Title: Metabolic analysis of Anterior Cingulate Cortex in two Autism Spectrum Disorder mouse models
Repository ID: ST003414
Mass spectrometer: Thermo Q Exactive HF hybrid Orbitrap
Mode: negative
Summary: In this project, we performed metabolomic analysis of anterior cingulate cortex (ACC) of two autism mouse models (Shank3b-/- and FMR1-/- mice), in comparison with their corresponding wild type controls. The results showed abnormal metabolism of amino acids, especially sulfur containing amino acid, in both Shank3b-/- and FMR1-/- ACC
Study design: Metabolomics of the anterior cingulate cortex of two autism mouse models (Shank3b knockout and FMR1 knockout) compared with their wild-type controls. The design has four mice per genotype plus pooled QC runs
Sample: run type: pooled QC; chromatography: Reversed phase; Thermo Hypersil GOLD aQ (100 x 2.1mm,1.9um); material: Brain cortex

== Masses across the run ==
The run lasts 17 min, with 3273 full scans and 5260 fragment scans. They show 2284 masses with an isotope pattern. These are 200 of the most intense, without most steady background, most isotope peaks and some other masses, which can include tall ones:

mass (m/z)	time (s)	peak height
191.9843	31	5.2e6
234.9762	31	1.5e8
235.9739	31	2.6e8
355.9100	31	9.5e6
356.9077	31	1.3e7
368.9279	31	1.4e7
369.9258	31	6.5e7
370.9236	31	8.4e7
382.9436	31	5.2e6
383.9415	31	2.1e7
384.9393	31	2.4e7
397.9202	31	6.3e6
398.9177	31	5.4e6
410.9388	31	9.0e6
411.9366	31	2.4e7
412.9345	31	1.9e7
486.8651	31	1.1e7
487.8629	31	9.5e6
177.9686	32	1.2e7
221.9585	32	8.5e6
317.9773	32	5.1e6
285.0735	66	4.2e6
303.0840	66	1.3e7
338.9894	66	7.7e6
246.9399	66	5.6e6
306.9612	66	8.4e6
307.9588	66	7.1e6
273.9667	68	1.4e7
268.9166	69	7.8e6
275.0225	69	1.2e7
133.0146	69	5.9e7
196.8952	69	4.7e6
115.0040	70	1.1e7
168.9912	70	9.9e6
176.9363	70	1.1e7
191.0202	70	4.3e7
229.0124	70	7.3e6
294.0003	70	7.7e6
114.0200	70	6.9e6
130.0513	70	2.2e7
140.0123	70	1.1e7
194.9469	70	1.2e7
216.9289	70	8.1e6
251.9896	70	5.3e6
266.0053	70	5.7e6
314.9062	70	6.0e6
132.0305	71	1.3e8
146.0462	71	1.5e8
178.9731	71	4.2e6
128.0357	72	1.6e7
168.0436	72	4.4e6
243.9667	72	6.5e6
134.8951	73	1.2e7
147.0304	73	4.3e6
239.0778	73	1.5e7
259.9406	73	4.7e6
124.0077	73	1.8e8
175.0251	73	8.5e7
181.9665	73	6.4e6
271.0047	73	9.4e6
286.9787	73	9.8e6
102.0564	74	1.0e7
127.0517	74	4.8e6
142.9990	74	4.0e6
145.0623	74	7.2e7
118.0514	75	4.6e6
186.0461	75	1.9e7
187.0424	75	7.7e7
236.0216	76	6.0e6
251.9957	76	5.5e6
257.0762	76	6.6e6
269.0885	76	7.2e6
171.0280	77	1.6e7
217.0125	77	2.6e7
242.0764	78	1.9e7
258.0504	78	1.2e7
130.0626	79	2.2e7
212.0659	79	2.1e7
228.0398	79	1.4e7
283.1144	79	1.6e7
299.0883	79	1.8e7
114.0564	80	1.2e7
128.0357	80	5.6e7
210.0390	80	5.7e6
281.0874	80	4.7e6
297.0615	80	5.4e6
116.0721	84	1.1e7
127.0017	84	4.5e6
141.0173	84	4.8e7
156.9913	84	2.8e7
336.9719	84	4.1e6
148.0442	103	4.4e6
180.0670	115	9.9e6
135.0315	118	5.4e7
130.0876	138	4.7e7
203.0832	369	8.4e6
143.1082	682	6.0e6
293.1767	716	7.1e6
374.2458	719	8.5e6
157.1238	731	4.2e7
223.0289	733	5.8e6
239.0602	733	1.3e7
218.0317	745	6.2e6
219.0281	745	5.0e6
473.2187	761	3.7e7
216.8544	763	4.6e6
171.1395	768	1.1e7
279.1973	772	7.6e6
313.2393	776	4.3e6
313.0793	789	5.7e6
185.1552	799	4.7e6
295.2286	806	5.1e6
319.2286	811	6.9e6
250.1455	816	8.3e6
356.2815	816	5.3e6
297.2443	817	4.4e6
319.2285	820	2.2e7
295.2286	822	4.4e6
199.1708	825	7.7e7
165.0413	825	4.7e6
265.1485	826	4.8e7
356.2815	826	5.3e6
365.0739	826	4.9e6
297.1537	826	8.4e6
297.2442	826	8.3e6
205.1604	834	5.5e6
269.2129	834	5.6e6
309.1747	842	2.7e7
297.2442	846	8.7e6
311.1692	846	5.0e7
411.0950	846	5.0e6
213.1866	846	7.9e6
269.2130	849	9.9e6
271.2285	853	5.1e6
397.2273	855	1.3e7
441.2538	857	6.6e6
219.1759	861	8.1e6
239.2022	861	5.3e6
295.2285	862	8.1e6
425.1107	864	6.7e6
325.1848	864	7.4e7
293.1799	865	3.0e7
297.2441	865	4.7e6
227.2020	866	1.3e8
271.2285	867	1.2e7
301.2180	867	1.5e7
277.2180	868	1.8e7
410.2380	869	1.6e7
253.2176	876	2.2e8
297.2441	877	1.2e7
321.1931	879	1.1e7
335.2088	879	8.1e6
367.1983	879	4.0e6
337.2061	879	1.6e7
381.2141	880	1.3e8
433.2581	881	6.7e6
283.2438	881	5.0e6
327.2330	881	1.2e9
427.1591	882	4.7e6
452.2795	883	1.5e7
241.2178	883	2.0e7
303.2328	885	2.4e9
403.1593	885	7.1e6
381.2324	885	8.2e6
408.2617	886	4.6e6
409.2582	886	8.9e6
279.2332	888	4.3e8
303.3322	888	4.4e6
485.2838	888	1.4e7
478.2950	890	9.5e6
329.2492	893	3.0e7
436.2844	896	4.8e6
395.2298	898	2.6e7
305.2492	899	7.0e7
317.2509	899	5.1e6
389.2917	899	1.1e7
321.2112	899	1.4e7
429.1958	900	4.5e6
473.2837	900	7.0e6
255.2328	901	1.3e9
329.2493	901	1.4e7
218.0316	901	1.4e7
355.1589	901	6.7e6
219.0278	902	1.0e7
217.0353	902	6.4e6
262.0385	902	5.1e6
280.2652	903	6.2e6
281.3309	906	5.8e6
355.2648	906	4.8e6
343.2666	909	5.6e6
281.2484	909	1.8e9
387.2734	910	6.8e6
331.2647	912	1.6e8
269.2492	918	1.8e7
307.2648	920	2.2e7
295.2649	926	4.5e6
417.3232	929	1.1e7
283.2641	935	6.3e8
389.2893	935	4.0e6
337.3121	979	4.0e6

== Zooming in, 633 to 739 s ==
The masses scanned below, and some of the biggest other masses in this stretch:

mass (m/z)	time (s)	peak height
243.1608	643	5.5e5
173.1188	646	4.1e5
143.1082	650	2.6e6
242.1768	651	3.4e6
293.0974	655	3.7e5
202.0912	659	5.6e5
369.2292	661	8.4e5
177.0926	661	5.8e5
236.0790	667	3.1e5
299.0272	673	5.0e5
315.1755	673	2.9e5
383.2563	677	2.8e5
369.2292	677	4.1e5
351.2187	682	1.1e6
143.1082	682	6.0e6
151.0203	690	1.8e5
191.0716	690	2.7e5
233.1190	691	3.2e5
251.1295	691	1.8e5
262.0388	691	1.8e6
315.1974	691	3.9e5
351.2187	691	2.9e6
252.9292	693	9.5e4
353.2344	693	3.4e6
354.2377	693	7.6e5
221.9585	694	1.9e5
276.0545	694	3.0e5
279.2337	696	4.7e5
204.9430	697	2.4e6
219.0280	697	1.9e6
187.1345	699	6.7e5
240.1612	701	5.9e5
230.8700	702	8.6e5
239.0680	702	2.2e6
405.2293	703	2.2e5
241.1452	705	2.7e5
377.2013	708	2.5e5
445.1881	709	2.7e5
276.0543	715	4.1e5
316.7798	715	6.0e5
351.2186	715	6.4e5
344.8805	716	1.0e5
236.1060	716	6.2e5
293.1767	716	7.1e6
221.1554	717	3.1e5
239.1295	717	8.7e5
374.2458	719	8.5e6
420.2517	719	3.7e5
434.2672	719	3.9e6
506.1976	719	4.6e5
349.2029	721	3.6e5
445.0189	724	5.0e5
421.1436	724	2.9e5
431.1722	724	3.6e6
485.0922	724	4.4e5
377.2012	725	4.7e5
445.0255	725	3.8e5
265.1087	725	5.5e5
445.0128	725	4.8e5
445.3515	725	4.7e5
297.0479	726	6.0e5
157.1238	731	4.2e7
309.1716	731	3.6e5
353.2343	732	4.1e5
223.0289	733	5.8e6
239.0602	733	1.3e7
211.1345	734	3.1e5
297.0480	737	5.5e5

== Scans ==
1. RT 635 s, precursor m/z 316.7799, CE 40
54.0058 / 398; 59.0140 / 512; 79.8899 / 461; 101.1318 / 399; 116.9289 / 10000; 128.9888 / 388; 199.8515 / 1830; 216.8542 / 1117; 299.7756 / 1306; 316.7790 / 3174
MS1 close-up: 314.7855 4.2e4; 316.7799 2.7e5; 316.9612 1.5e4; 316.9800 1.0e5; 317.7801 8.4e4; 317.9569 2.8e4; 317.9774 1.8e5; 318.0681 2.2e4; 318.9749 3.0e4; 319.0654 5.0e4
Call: Reads as inorganic or metal-containing ion.

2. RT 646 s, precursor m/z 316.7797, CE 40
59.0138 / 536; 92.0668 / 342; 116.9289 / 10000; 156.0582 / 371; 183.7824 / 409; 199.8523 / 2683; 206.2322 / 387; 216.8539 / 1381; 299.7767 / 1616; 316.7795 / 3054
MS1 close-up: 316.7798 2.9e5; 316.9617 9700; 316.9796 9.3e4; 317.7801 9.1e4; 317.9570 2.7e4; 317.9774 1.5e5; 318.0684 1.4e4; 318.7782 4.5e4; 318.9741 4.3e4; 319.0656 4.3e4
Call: Reads as inorganic or metal-containing ion.

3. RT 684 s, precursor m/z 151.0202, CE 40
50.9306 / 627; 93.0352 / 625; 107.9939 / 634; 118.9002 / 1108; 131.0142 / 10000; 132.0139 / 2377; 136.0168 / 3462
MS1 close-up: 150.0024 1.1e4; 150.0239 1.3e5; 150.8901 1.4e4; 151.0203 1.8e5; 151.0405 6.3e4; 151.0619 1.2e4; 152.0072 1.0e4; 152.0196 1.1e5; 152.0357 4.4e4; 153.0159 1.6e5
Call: Precursor loses HF to 131.0142.

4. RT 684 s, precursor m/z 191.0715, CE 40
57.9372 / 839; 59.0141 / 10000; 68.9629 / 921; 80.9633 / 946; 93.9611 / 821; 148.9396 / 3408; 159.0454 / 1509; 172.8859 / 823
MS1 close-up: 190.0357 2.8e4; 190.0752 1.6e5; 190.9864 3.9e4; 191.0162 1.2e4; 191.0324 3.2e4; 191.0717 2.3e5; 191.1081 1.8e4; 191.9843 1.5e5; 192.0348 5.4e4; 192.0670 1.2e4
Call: Precursor loses CH4O to 159.0454.

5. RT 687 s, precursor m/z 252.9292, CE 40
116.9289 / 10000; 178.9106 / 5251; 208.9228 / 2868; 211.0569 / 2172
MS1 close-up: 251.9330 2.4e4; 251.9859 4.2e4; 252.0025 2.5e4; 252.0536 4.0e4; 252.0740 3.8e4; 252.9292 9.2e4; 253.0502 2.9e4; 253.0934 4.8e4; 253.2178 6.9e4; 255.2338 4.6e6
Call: Reads as inorganic or metal-containing ion. The spectrum may be mixed.

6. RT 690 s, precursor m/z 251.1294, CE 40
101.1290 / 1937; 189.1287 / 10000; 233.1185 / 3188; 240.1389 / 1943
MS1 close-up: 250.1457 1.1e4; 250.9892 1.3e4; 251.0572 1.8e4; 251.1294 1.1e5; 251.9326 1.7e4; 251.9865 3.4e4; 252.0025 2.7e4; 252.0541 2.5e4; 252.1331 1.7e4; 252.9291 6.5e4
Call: Likely formula C14H20O4 ([M-H]-, ion C14H19O4-).
Assigned peaks: m/z 189.1287 C13H17O-; m/z 233.1185 C14H17O3-

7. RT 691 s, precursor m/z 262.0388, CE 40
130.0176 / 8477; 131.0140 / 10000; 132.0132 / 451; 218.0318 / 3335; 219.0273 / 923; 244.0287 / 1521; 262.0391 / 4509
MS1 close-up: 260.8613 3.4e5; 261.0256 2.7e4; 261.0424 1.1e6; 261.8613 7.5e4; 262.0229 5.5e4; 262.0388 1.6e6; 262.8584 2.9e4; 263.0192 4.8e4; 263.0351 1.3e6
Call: Reads as metal adduct ion.

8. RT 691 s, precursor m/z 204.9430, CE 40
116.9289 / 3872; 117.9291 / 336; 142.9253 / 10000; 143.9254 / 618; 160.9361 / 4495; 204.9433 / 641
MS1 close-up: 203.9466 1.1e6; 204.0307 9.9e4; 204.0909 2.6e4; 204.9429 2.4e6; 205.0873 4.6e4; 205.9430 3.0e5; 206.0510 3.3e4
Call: Reads as inorganic or metal-containing ion.

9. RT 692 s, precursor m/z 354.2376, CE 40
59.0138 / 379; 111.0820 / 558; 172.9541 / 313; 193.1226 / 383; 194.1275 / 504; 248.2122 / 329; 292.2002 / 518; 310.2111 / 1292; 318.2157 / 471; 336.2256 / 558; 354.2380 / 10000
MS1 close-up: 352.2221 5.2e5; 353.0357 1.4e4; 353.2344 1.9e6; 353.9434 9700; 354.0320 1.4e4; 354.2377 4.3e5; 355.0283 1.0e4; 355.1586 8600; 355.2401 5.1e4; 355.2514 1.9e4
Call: Tentative composition C20H33O5-. What was isolated is the M+1 isotope of that ion.

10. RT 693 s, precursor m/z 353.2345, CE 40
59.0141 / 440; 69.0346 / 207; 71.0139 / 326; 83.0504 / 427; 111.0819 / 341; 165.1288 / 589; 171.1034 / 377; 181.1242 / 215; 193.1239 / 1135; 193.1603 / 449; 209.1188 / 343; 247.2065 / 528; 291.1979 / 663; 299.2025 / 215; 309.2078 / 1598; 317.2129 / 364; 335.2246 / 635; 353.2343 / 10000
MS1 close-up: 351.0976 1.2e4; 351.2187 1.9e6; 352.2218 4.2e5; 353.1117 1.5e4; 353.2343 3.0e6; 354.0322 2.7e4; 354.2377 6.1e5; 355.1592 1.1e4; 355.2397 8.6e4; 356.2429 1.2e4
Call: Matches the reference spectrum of dinoprost. Formula C20H34O5, ion [M-H]-, structure CCCCCC(O)C=CC1C(O)CC(O)C1CC=CCCCC(=O)O. Belongs to Lipids and lipid-like molecules > Fatty Acyls.
Assigned peaks: m/z 59.0141 C2H3O2- acetate or sugar cross-ring ion; m/z 69.0346 C4H5O-; m/z 71.0139 C3H3O2-; m/z 83.0504 C5H7O-; m/z 111.0819 C7H11O-; m/z 165.1288 C11H17O-; m/z 171.1034 C9H15O3-; m/z 181.1242 C11H17O2-; m/z 193.1239 C12H17O2-; m/z 193.1603 C13H21O-; m/z 209.1188 C12H17O3-; m/z 247.2065 C17H27O-; m/z 291.1979 C18H27O3-; m/z 299.2025 C20H27O2-; m/z 309.2078 C18H29O4-; m/z 317.2129 C20H29O3-; m/z 335.2246 C20H31O4-; m/z 353.2343 precursor

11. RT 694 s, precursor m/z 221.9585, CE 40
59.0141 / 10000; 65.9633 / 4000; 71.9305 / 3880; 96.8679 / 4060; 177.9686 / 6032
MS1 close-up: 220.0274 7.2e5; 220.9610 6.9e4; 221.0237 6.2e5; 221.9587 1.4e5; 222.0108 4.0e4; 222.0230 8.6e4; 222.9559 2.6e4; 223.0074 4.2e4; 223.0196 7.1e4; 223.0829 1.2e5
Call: Reads as inorganic or metal-containing ion.

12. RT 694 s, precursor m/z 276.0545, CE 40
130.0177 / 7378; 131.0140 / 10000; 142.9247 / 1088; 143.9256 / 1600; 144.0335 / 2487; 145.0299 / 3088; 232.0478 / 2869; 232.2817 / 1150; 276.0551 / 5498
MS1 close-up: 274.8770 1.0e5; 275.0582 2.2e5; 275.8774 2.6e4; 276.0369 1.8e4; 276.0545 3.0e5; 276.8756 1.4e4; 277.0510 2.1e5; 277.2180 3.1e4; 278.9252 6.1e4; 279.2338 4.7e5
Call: Tentative formulas, best first: C13H11ClN3O2-, score 0.17.

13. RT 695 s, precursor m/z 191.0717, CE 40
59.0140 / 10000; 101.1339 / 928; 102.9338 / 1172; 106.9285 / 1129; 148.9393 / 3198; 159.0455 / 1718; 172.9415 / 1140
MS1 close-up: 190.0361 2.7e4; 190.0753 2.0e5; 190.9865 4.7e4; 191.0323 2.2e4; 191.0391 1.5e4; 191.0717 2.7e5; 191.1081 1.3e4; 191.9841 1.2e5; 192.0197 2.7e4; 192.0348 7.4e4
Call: Precursor loses CH4O to 159.0455.

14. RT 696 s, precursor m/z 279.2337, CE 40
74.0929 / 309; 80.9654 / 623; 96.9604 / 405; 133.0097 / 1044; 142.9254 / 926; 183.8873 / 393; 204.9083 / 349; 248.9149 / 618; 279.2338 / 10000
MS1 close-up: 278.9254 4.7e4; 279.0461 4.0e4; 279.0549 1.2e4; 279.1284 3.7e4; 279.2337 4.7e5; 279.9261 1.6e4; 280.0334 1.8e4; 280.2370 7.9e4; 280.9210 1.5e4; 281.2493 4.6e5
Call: The ion is C18H31O2-.

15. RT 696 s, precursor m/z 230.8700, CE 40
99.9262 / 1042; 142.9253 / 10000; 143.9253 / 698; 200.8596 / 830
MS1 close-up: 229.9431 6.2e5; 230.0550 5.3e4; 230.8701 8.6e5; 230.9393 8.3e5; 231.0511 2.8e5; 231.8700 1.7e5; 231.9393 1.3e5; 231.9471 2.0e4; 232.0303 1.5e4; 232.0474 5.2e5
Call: Reads as inorganic or metal-containing ion. The spectrum may be mixed.

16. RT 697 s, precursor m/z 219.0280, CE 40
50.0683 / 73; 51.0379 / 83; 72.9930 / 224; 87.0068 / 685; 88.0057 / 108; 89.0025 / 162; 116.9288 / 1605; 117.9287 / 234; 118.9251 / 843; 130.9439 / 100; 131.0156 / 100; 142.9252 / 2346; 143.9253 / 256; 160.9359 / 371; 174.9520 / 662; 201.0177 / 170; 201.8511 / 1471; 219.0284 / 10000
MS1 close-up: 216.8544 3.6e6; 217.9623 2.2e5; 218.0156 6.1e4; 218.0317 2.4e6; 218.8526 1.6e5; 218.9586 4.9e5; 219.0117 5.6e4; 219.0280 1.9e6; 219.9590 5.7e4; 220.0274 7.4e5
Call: Reads as inorganic or metal-containing ion.

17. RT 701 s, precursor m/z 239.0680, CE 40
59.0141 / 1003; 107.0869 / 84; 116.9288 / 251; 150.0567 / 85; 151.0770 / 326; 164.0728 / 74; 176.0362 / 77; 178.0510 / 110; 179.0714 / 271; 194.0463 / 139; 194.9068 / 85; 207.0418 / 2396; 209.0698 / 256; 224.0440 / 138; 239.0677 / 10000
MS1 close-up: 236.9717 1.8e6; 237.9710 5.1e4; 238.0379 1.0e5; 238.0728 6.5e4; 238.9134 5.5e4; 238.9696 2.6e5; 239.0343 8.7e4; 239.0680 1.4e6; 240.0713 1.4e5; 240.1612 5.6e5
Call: The ion is C10H11N2O5-. Likely class: Phenols.
Assigned peaks: m/z 59.0141 C2H3O2-; m/z 151.0770 C9H11O2-; m/z 178.0510 C9H8NO3-; m/z 194.0463 C9H8NO4-; m/z 207.0418 C9H7N2O4-; m/z 239.0677 precursor

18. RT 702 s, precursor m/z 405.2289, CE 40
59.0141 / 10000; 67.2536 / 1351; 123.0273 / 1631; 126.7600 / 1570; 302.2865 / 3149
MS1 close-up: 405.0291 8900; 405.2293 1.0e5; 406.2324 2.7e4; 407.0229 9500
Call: Tentative composition C23H33O6-.
Assigned peaks: m/z 59.0141 C2H3O2-

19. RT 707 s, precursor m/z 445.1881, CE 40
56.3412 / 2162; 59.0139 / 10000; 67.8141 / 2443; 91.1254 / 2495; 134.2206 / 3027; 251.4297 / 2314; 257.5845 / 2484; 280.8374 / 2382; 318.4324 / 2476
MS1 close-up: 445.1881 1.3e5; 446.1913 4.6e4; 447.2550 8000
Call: Tentative composition C24H29O8-. Much of the strong signal is not assigned to this ion.

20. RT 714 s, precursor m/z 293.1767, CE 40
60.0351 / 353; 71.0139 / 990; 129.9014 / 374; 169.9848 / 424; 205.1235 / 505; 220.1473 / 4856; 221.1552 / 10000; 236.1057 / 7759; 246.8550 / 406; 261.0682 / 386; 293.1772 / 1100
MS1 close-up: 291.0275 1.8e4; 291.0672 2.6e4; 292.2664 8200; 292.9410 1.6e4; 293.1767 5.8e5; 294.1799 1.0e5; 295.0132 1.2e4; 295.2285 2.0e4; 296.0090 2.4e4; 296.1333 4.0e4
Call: Likely formula C17H26O4 ([M-H]-, ion C17H25O4-).
Assigned peaks: m/z 71.0139 C3H3O2-; m/z 205.1235 C13H17O2-; m/z 220.1473 C14H20O2-•; m/z 221.1552 C14H21O2-; m/z 236.1057 C13H16O4-•; m/z 293.1772 precursor
Structure candidates for C17H26O4 [M-H]-, most likely first: CC(C)(C)C1=CC(O)(CCC(=O)O)C=C(C(C)(C)C)C1=O (0.36); CCOC(=O)C1=CC(O)(C(C)(C)C)C(=O)C(C(C)(C)C)=C1 (0.04); (3,5-ditert-butyl-4-hydroxyphenyl) 3-hydroxypropanoate, CC(C)(C)c1cc(OC(=O)CCO)cc(C(C)(C)C)c1O (0.04); something else (0.56)

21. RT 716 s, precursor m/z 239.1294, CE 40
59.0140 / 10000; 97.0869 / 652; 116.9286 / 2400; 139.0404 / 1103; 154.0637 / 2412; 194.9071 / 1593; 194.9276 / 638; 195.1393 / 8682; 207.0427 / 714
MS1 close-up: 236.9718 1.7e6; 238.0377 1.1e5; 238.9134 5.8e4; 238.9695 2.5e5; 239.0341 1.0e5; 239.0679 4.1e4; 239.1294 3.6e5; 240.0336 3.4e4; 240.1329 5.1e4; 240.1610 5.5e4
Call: The ion is C13H19O4-.
Assigned peaks: m/z 59.0140 C2H3O2-; m/z 139.0404 C7H7O3-; m/z 154.0637 C8H10O3-•; m/z 195.1393 C12H19O2-

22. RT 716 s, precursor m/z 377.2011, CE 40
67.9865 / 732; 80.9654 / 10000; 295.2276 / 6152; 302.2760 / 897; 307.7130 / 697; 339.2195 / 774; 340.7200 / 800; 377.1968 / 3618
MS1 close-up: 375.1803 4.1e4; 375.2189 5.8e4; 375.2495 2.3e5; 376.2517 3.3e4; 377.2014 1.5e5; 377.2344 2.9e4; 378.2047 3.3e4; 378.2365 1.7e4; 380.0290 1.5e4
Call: The ion is C18H33O6S-.
Assigned peaks: m/z 80.9654 HO3S-; m/z 295.2276 C18H31O3-; m/z 377.1968 precursor

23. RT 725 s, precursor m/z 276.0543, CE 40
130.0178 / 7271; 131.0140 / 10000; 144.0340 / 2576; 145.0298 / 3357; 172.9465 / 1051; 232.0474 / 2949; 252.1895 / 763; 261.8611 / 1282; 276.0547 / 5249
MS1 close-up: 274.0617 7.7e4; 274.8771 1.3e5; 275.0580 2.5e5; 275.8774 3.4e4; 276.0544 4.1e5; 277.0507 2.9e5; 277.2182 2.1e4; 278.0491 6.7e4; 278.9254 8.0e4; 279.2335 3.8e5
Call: Tentative formulas, best first: C13H11ClN3O2-, score 0.11.

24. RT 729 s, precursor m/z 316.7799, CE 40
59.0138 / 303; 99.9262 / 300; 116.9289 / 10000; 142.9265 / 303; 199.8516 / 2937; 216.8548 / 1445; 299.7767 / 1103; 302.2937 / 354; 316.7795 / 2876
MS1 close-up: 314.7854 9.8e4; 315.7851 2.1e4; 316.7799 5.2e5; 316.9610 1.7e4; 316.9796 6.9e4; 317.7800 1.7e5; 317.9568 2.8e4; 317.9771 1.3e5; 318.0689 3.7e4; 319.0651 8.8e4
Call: Reads as inorganic or metal-containing ion.

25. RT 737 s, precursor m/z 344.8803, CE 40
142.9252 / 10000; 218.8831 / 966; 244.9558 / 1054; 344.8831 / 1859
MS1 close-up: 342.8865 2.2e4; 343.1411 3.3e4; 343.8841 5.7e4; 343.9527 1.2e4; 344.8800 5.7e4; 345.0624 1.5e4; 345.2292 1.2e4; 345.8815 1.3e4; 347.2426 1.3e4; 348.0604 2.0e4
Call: Reads as inorganic or metal-containing ion. This scan alone may not settle the call.

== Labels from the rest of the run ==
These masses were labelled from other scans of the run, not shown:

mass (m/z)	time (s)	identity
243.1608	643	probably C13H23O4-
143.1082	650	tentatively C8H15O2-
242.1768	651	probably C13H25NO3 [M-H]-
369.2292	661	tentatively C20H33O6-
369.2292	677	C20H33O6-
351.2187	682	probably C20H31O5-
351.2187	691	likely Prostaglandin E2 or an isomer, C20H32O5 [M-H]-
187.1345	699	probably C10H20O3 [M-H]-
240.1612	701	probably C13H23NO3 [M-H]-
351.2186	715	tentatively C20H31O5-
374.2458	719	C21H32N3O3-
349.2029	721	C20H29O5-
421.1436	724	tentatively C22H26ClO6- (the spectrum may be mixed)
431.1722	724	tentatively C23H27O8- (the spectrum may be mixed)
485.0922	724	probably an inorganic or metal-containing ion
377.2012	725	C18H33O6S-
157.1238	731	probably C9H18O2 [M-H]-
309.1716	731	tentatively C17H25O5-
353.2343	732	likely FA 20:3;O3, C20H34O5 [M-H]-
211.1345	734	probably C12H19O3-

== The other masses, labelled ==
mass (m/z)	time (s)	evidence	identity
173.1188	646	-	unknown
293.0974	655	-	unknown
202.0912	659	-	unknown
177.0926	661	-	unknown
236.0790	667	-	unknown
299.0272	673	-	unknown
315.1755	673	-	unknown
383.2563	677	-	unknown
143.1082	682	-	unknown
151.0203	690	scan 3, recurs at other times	unknown (perhaps background, or a peak's tail)
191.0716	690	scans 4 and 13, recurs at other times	unknown (perhaps background, or a peak's tail)
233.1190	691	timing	probably [M-H-H2O]- of the molecule that gives 251.1295 (C14H20O4)
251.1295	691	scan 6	probably C14H20O4 [M-H]-
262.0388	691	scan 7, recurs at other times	probably a metal adduct ion (perhaps background, or a peak's tail)
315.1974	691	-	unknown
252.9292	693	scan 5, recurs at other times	probably an inorganic or metal-containing ion (perhaps background, or a peak's tail)
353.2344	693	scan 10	putatively dinoprost, C20H34O5 [M-H]-
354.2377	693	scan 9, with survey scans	probably an isotope peak of 353.2344
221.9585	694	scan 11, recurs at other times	probably an inorganic or metal-containing ion (perhaps background, or a peak's tail)
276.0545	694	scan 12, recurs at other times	unknown (perhaps background, or a peak's tail)
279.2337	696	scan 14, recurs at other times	probably C18H31O2- (perhaps background, or a peak's tail)
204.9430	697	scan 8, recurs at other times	probably an inorganic or metal-containing ion (perhaps background, or a peak's tail)
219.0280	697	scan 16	probably an inorganic or metal-containing ion
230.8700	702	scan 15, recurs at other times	probably an inorganic or metal-containing ion (perhaps background, or a peak's tail)
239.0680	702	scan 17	C10H11N2O5-
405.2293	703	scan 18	tentatively C23H33O6-
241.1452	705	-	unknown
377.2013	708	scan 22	C18H33O6S-
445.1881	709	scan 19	tentatively C24H29O8- (the spectrum may be mixed)
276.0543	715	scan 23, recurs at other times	unknown (perhaps background, or a peak's tail)
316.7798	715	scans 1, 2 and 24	probably an inorganic or metal-containing ion
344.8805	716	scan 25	probably an inorganic or metal-containing ion
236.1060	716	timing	probably an in-source fragment of the molecule that gives 293.1767 (C17H26O4)
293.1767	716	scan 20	probably C17H26O4 [M-H]-
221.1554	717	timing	probably an in-source fragment of the molecule that gives 293.1767 (C17H26O4)
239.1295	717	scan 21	C13H19O4-
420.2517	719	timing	probably [M+HCOO]- of the molecule that gives 374.2458 (C21H33N3O3)
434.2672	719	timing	probably [M+CH3COO]- of the molecule that gives 374.2458 (C21H33N3O3)
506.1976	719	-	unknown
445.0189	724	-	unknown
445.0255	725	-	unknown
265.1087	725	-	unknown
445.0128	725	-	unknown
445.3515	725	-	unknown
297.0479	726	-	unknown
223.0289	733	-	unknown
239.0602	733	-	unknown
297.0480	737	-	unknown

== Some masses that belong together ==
- At 691 s, 2 masses probably come from one molecule, C14H20O4: 251.1295 [M-H]- and 233.1190 [M-H-H2O]-.
- At 716 s, 3 masses probably come from one molecule, C17H26O4: 293.1767 [M-H]-, 221.1554 fragment and 236.1060 fragment.
- At 719 s, 3 masses probably come from one molecule, C21H33N3O3: 374.2458 [M-H]-, 420.2517 [M+HCOO]- and 434.2672 [M+CH3COO]-.